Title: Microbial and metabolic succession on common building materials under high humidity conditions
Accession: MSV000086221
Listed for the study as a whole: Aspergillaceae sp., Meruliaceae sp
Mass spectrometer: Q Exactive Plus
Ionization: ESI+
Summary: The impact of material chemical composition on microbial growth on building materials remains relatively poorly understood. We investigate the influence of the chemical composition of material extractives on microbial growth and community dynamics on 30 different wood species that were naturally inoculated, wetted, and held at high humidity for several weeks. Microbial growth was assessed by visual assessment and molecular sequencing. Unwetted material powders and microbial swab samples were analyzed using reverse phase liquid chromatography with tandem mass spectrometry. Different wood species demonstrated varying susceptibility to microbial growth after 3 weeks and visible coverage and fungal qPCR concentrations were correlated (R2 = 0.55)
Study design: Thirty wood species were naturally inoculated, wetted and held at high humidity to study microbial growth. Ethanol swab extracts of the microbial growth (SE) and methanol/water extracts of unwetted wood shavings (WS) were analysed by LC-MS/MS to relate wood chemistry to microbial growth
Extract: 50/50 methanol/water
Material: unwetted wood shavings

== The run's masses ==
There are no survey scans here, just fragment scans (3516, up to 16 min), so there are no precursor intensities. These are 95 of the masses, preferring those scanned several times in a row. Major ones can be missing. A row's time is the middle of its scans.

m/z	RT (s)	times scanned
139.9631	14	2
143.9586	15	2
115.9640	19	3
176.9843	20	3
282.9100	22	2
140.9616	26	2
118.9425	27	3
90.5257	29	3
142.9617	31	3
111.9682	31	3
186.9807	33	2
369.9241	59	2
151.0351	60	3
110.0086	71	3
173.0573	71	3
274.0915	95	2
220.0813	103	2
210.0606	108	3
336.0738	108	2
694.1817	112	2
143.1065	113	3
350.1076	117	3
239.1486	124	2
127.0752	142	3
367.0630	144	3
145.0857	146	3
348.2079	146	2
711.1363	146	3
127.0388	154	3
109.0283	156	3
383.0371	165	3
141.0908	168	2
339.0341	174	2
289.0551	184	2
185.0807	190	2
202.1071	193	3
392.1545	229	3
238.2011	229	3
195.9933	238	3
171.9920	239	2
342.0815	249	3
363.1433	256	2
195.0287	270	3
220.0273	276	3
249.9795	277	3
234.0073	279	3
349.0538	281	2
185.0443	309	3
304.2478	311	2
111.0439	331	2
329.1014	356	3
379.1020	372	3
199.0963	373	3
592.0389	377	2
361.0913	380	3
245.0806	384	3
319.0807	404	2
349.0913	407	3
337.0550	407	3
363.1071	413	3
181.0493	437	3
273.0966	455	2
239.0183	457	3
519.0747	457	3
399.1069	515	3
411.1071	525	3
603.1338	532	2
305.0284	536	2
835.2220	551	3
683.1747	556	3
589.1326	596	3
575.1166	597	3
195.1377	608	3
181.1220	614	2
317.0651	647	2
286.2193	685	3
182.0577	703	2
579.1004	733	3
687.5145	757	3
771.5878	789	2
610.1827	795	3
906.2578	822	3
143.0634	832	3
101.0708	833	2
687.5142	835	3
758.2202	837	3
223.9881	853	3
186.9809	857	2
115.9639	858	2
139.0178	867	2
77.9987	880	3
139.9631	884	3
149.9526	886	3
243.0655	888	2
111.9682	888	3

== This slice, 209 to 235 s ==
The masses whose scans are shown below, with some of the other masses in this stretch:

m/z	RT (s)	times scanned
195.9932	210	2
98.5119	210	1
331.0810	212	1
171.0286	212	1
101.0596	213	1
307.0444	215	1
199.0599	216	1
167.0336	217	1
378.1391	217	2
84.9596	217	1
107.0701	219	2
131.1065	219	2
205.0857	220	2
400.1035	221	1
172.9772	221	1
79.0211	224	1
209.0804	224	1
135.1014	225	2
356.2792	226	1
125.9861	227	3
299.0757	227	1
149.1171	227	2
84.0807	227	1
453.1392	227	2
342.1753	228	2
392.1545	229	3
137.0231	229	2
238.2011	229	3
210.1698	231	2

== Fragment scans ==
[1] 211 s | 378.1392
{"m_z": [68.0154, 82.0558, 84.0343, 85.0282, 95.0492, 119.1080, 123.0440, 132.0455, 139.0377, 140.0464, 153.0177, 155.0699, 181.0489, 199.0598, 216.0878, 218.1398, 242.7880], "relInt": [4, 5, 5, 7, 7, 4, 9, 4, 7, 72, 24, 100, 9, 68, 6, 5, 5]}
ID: [M+NH4]+ of C15H20O10: Glucosyringic acid, COc1cc(C(=O)O)cc(OC)c1OC1OC(CO)C(O)C(O)C1O, or an isomer much like it. Likely class: Tannins.
Assigned peaks:
- 199.0598 = C9H11O5+
- 181.0489 = C9H9O4+
- 155.0699 = C8H11O3+
- 153.0177 = C7H5O4+
- 140.0464 = C7H8O3+•
- 123.0440 = C7H7O2+
- 95.0492 = C6H7O+
- 85.0282 = C4H5O2+
Ranked candidates for C15H20O10 [M+NH4]+:
- Glucosyringic acid, COc1cc(C(=O)O)cc(OC)c1OC1OC(CO)C(O)C(O)C1O, p=0.39
- Benzoic acid + 1O, 2MeO, O-Hex, COc1cc(C(=O)OC2OC(CO)C(O)C(O)C2O)cc(OC)c1O, p=0.12
- something else, p=0.49

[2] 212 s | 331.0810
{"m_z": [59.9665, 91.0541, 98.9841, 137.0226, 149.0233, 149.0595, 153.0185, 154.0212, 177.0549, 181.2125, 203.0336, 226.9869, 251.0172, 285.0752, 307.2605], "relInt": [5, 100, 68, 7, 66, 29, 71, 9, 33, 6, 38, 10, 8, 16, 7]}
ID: Ion formula C17H15O7+; adduct and structure open. A better scan would help confirm this.
Assigned peaks:
- 285.0752 = C16H13O5+ loss of CH2O2
- 251.0172 = C11H7O7+ loss of C6H8
- 203.0336 = C11H7O4+
- 177.0549 = C10H9O3+
- 153.0185 = C7H5O4+
- 149.0595 = C9H9O2+
- 149.0233 = C8H5O3+
- 137.0226 = C7H5O3+
- 91.0541 = C7H7+

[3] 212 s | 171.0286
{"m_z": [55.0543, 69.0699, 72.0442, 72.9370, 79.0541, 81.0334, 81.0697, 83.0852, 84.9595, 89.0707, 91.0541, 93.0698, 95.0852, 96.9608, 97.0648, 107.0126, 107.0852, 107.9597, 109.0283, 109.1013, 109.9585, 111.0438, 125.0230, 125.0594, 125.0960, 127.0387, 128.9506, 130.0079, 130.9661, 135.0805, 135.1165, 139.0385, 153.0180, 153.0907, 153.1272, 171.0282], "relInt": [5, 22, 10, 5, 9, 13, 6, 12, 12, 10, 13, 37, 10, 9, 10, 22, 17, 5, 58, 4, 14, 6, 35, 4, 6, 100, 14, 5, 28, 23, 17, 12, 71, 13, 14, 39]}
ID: [M+H]+ of C7H6O5; a weak lead is Gallic acid, O=C(O)c1cc(O)c(O)c(O)c1 or something close to it.
Assigned peaks:
- 171.0282 = C7H7O5+ (precursor)
- 153.0180 = C7H5O4+ loss of H2O
- 127.0387 = C6H7O3+ loss of CO2
- 125.0230 = C6H5O3+ loss of CH2O2
- 109.0283 = C6H5O2+ loss of CH2O3
- 81.0334 = C5H5O+ loss of C2H2O4
- 55.0543 = C4H7+
Ranked candidates for C7H6O5 [M+H]+:
- Gallic acid, O=C(O)c1cc(O)c(O)c(O)c1, p=0.25
- 7-oxabicyclo[4.2.0]octa-1(6),2,4-triene-4,5,8,8-tetrol, Oc1ccc2c(c1O)OC2(O)O, p=0.04
- something else, p=0.71

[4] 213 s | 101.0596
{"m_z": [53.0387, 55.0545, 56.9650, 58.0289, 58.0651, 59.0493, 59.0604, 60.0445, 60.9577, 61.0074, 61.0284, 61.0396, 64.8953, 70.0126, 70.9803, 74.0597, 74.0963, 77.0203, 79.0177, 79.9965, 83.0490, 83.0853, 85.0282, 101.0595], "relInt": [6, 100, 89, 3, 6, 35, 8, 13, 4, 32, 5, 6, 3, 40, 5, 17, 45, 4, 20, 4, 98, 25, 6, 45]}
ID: Ion formula C5H9O2+; adduct and structure open. Possibly formed in the source.

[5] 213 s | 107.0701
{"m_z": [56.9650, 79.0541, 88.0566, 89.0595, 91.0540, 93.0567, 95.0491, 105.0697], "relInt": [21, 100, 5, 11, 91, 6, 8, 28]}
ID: Ion formula C4H11O3+; adduct and structure open. Some main peaks are unassigned, so the spectrum may be mixed.

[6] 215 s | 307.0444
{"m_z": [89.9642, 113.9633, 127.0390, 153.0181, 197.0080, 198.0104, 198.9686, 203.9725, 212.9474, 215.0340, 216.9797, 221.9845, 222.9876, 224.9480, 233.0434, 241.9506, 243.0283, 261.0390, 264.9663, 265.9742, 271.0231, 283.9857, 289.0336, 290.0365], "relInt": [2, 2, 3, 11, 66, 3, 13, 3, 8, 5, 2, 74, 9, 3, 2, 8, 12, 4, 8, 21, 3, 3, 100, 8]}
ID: C14H11O8+; most likely C14H10O8 as [M+H]+. No structure assigned.
Assigned peaks:
- 289.0336 = C14H9O7+ loss of H2O
- 261.0390 = C13H9O6+ loss of CH2O2
- 243.0283 = C13H7O5+ loss of CH2O2 + H2O
- 215.0340 = C12H7O4+ loss of C2H4O4
- 197.0080 = C8H5O6+
- 153.0181 = C7H5O4+

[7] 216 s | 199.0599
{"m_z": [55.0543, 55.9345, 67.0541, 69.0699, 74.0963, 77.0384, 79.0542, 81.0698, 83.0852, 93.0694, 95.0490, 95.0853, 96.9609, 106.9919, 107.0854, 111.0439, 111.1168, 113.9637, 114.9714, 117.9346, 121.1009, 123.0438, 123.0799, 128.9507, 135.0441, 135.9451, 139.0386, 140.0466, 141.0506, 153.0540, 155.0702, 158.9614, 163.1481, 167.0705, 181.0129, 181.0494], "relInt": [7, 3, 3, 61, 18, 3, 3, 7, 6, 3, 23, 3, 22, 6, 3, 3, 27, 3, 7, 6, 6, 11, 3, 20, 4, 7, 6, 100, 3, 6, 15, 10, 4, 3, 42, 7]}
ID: C9H11O5+; most likely C9H10O5 as [M+H]+. No structure assigned.
Assigned peaks:
- 181.0494 = C9H9O4+ loss of H2O
- 155.0702 = C8H11O3+ loss of CO2
- 153.0540 = C8H9O3+ loss of CH2O2
- 140.0466 = C7H8O3+•
- 139.0386 = C7H7O3+ loss of C2H4O2
- 123.0438 = C7H7O2+ loss of C2H4O3
- 95.0490 = C6H7O+
- 83.0852 = C6H11+
- 81.0698 = C6H9+
- 69.0699 = C5H9+
- 55.0543 = C4H7+
Ranked candidates for C9H10O5 [M+H]+:
- Syringic acid, COc1cc(C(=O)O)cc(OC)c1O, p=0.16
- 3-Hydroxy-4,5-dimethoxybenzoic acid, COc1cc(C(=O)O)cc(O)c1OC, p=0.14
- something else, p=0.70

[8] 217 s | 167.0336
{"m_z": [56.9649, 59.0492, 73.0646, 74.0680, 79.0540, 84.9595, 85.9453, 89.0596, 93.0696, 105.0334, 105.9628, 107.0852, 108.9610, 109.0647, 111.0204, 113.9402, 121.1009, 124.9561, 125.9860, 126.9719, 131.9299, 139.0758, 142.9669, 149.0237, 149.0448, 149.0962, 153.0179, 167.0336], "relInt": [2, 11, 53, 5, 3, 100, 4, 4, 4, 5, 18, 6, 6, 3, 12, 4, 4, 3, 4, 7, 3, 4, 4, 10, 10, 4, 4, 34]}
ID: C8H7O4+; most likely C8H6O4 as [M+H]+. No structure assigned. Some main peaks are unassigned, so the spectrum may be mixed.

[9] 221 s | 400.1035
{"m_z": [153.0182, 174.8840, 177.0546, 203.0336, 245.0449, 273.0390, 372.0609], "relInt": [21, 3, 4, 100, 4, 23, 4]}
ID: Tentative formulas, best first: C20H18NO8+ 0.38.

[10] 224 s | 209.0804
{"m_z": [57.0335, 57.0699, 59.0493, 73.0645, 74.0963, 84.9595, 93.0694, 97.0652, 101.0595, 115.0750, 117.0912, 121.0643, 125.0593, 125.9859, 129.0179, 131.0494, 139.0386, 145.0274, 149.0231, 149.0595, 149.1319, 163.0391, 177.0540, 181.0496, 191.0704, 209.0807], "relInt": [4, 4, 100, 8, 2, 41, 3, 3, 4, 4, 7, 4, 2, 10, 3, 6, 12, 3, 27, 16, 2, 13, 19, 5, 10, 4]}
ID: Ion formula C11H13O4+; adduct and structure open.
Assigned peaks:
- 209.0807 = C11H13O4+ (precursor)
- 191.0704 = C11H11O3+ loss of H2O
- 181.0496 = C9H9O4+ loss of C2H4
- 177.0540 = C10H9O3+ loss of CH4O
- 163.0391 = C9H7O3+ loss of C2H6O
- 149.0595 = C9H9O2+ loss of C2H4O2
- 149.0231 = C8H5O3+ loss of C3H8O
- 139.0386 = C7H7O3+ loss of C4H6O
- 131.0494 = C9H7O+ loss of C2H6O3
- 121.0643 = C8H9O+ loss of C3H4O3
- 101.0595 = C5H9O2+
- 73.0645 = C4H9O+
- 59.0493 = C3H7O+
Ranked candidates for C11H12O4 [M+H]+:
- Sinapaldehyde, COc1cc(C=CC=O)cc(OC)c1O, p=0.19
- Methyl ferulate, COC(=O)C=Cc1ccc(O)c(OC)c1, p=0.06
- something else, p=0.75

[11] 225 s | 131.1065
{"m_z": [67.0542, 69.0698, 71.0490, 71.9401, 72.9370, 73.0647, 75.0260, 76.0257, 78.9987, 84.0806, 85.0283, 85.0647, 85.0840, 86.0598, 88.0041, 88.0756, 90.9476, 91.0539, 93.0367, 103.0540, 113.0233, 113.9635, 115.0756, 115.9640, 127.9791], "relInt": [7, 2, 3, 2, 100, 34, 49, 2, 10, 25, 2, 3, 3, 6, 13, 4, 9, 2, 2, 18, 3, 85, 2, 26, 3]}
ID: Fragments with one fitting formula: 86.0598 C4H8NO+, 84.0806 C5H10N+, 73.0647 C4H9O+. Often a marker: 84.0806 (lysine or pipecolate immonium); isomers are possible.

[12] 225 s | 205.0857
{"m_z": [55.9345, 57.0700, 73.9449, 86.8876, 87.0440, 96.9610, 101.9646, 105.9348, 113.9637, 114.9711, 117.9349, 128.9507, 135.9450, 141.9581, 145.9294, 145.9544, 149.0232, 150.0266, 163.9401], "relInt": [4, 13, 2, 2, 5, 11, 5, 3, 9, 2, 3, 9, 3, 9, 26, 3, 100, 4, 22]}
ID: [M+H-H2O]+ of C12H14O4; a weak lead is Monobutyl phthalate, CCCCOC(=O)c1ccccc1C(=O)O or something close to it.
Assigned peaks:
- 149.0232 = C8H5O3+ loss of C4H8
- 87.0440 = C4H7O2+
- 57.0700 = C4H9+
Ranked candidates for C12H14O4 [M+H-H2O]+:
- Monobutyl phthalate, CCCCOC(=O)c1ccccc1C(=O)O, p=0.27
- something else, p=0.73

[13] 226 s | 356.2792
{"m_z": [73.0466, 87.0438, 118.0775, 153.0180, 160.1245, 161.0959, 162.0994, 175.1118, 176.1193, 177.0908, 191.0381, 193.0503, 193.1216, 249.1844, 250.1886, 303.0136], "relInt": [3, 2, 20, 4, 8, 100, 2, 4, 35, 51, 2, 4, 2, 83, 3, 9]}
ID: [M+NH4]+ of C20H34O4; best candidate, uncertain: 1,4-bis(2-tert-butylperoxypropan-2-yl)benzene, CC(C)(C)OOC(C)(C)c1ccc(C(C)(C)OOC(C)(C)C)cc1.
Assigned peaks:
- 177.0908 = C11H13O2+
- 176.1193 = C12H16O+•
- 161.0959 = C11H13O+
- 118.0775 = C9H10+•
Ranked candidates for C20H34O4 [M+NH4]+:
- 1,4-bis(2-tert-butylperoxypropan-2-yl)benzene, CC(C)(C)OOC(C)(C)c1ccc(C(C)(C)OOC(C)(C)C)cc1, p=0.57
- something else, p=0.43

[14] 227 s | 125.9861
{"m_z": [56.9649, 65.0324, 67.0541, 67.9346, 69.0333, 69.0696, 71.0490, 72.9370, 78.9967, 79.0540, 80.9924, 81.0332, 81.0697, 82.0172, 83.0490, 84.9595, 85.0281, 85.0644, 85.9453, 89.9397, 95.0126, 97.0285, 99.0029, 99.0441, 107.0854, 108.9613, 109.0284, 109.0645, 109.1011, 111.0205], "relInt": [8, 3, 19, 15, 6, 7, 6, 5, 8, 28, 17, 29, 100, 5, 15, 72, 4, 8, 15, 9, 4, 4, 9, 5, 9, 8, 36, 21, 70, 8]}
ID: Unknown.

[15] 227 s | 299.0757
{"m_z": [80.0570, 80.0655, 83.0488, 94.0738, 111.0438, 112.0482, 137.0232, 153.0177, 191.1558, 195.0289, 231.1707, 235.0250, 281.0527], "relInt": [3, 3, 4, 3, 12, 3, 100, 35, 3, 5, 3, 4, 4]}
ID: Best ion formula, uncertain: C13H15O8+.
Assigned peaks:
- 195.0289 = C9H7O5+
- 153.0177 = C7H5O4+
- 137.0232 = C7H5O3+
- 111.0438 = C6H7O2+

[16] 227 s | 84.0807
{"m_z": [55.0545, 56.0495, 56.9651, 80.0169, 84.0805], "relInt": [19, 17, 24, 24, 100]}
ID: C5H10N+; most likely C5H9N as [M+H]+. No structure assigned.

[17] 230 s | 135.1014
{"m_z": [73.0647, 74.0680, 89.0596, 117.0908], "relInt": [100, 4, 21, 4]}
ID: Ion formula C6H15O3+; adduct and structure open. Likely class: Organooxygen compounds.
Assigned peaks:
- 89.0596 = C4H9O2+ loss of C2H6O
- 73.0647 = C4H9O+ loss of C2H6O2

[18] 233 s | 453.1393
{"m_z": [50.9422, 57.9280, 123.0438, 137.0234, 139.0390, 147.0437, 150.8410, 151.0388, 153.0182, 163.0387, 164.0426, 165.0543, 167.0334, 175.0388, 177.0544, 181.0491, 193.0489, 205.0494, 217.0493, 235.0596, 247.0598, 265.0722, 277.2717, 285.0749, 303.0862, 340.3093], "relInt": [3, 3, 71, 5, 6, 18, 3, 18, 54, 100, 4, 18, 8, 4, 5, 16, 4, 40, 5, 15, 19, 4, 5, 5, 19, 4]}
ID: C21H25O11+; most likely C21H24O11 as [M+H]+. No structure assigned. Likely class: Flavonoids.
Assigned peaks:
- 303.0862 = C16H15O6+
- 285.0749 = C16H13O5+
- 247.0598 = C13H11O5+
- 235.0596 = C12H11O5+
- 217.0493 = C12H9O4+
- 205.0494 = C11H9O4+
- 181.0491 = C9H9O4+
- 177.0544 = C10H9O3+
- 175.0388 = C10H7O3+
- 167.0334 = C8H7O4+
- 165.0543 = C9H9O3+
- 163.0387 = C9H7O3+
- 153.0182 = C7H5O4+
- 151.0388 = C8H7O3+
- 147.0437 = C9H7O2+
- 139.0390 = C7H7O3+
- 137.0234 = C7H5O3+
- 123.0438 = C7H7O2+

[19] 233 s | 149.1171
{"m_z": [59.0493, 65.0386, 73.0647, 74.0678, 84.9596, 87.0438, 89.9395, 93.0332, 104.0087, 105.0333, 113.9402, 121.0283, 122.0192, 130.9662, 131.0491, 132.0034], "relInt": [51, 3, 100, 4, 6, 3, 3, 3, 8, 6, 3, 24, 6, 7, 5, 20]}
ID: C7H17O3+; most likely C7H16O3 as [M+H]+. No structure assigned. Likely class: Organooxygen compounds.
Assigned peaks:
- 73.0647 = C4H9O+ loss of C3H8O2
- 59.0493 = C3H7O+ loss of C4H10O2

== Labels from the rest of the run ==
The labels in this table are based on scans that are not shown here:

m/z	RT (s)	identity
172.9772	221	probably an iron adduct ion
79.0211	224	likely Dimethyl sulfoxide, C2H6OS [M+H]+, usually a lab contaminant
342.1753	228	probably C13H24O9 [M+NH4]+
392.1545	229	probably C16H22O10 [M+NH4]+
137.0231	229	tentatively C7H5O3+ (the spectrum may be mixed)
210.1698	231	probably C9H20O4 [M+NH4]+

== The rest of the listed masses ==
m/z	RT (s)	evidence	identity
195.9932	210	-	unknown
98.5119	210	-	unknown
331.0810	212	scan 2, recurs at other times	probably C17H15O7+ (perhaps background, or a peak's tail)
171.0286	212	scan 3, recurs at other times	tentatively Gallic acid or an isomer, C7H6O5 [M+H]+ (perhaps background, or a peak's tail)
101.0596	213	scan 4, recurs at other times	probably C5H9O2+ (perhaps background, or a peak's tail)
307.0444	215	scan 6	probably C14H10O8 [M+H]+
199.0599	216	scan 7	probably C9H10O5 [M+H]+
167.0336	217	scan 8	probably C8H6O4 [M+H]+ (the spectrum may be mixed)
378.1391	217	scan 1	Glucosyringic acid or an isomer, C15H20O10 [M+NH4]+
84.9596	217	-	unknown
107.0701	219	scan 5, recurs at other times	probably C4H11O3+ (the spectrum may be mixed) (perhaps background, or a peak's tail)
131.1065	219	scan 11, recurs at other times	unknown (perhaps background, or a peak's tail)
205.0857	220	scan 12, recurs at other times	tentatively Monobutyl phthalate or an isomer, C12H14O4 [M+H-H2O]+, usually a lab contaminant (perhaps background, or a peak's tail)
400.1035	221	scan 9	unknown
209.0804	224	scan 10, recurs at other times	C11H13O4+ (perhaps background, or a peak's tail)
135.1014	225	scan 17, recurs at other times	C6H15O3+ (perhaps background, or a peak's tail)
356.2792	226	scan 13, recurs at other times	tentatively 1,4-bis(2-tert-butylperoxypropan-2-yl)benzene, C20H34O4 [M+NH4]+, usually a lab contaminant (perhaps background, or a peak's tail)
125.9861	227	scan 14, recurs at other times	unknown (perhaps background, or a peak's tail)
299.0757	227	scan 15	tentatively C13H15O8+
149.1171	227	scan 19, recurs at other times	probably C7H16O3 [M+H]+ (perhaps background, or a peak's tail)
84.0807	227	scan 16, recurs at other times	probably C5H9N [M+H]+ (perhaps background, or a peak's tail)
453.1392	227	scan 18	probably C21H24O11 [M+H]+
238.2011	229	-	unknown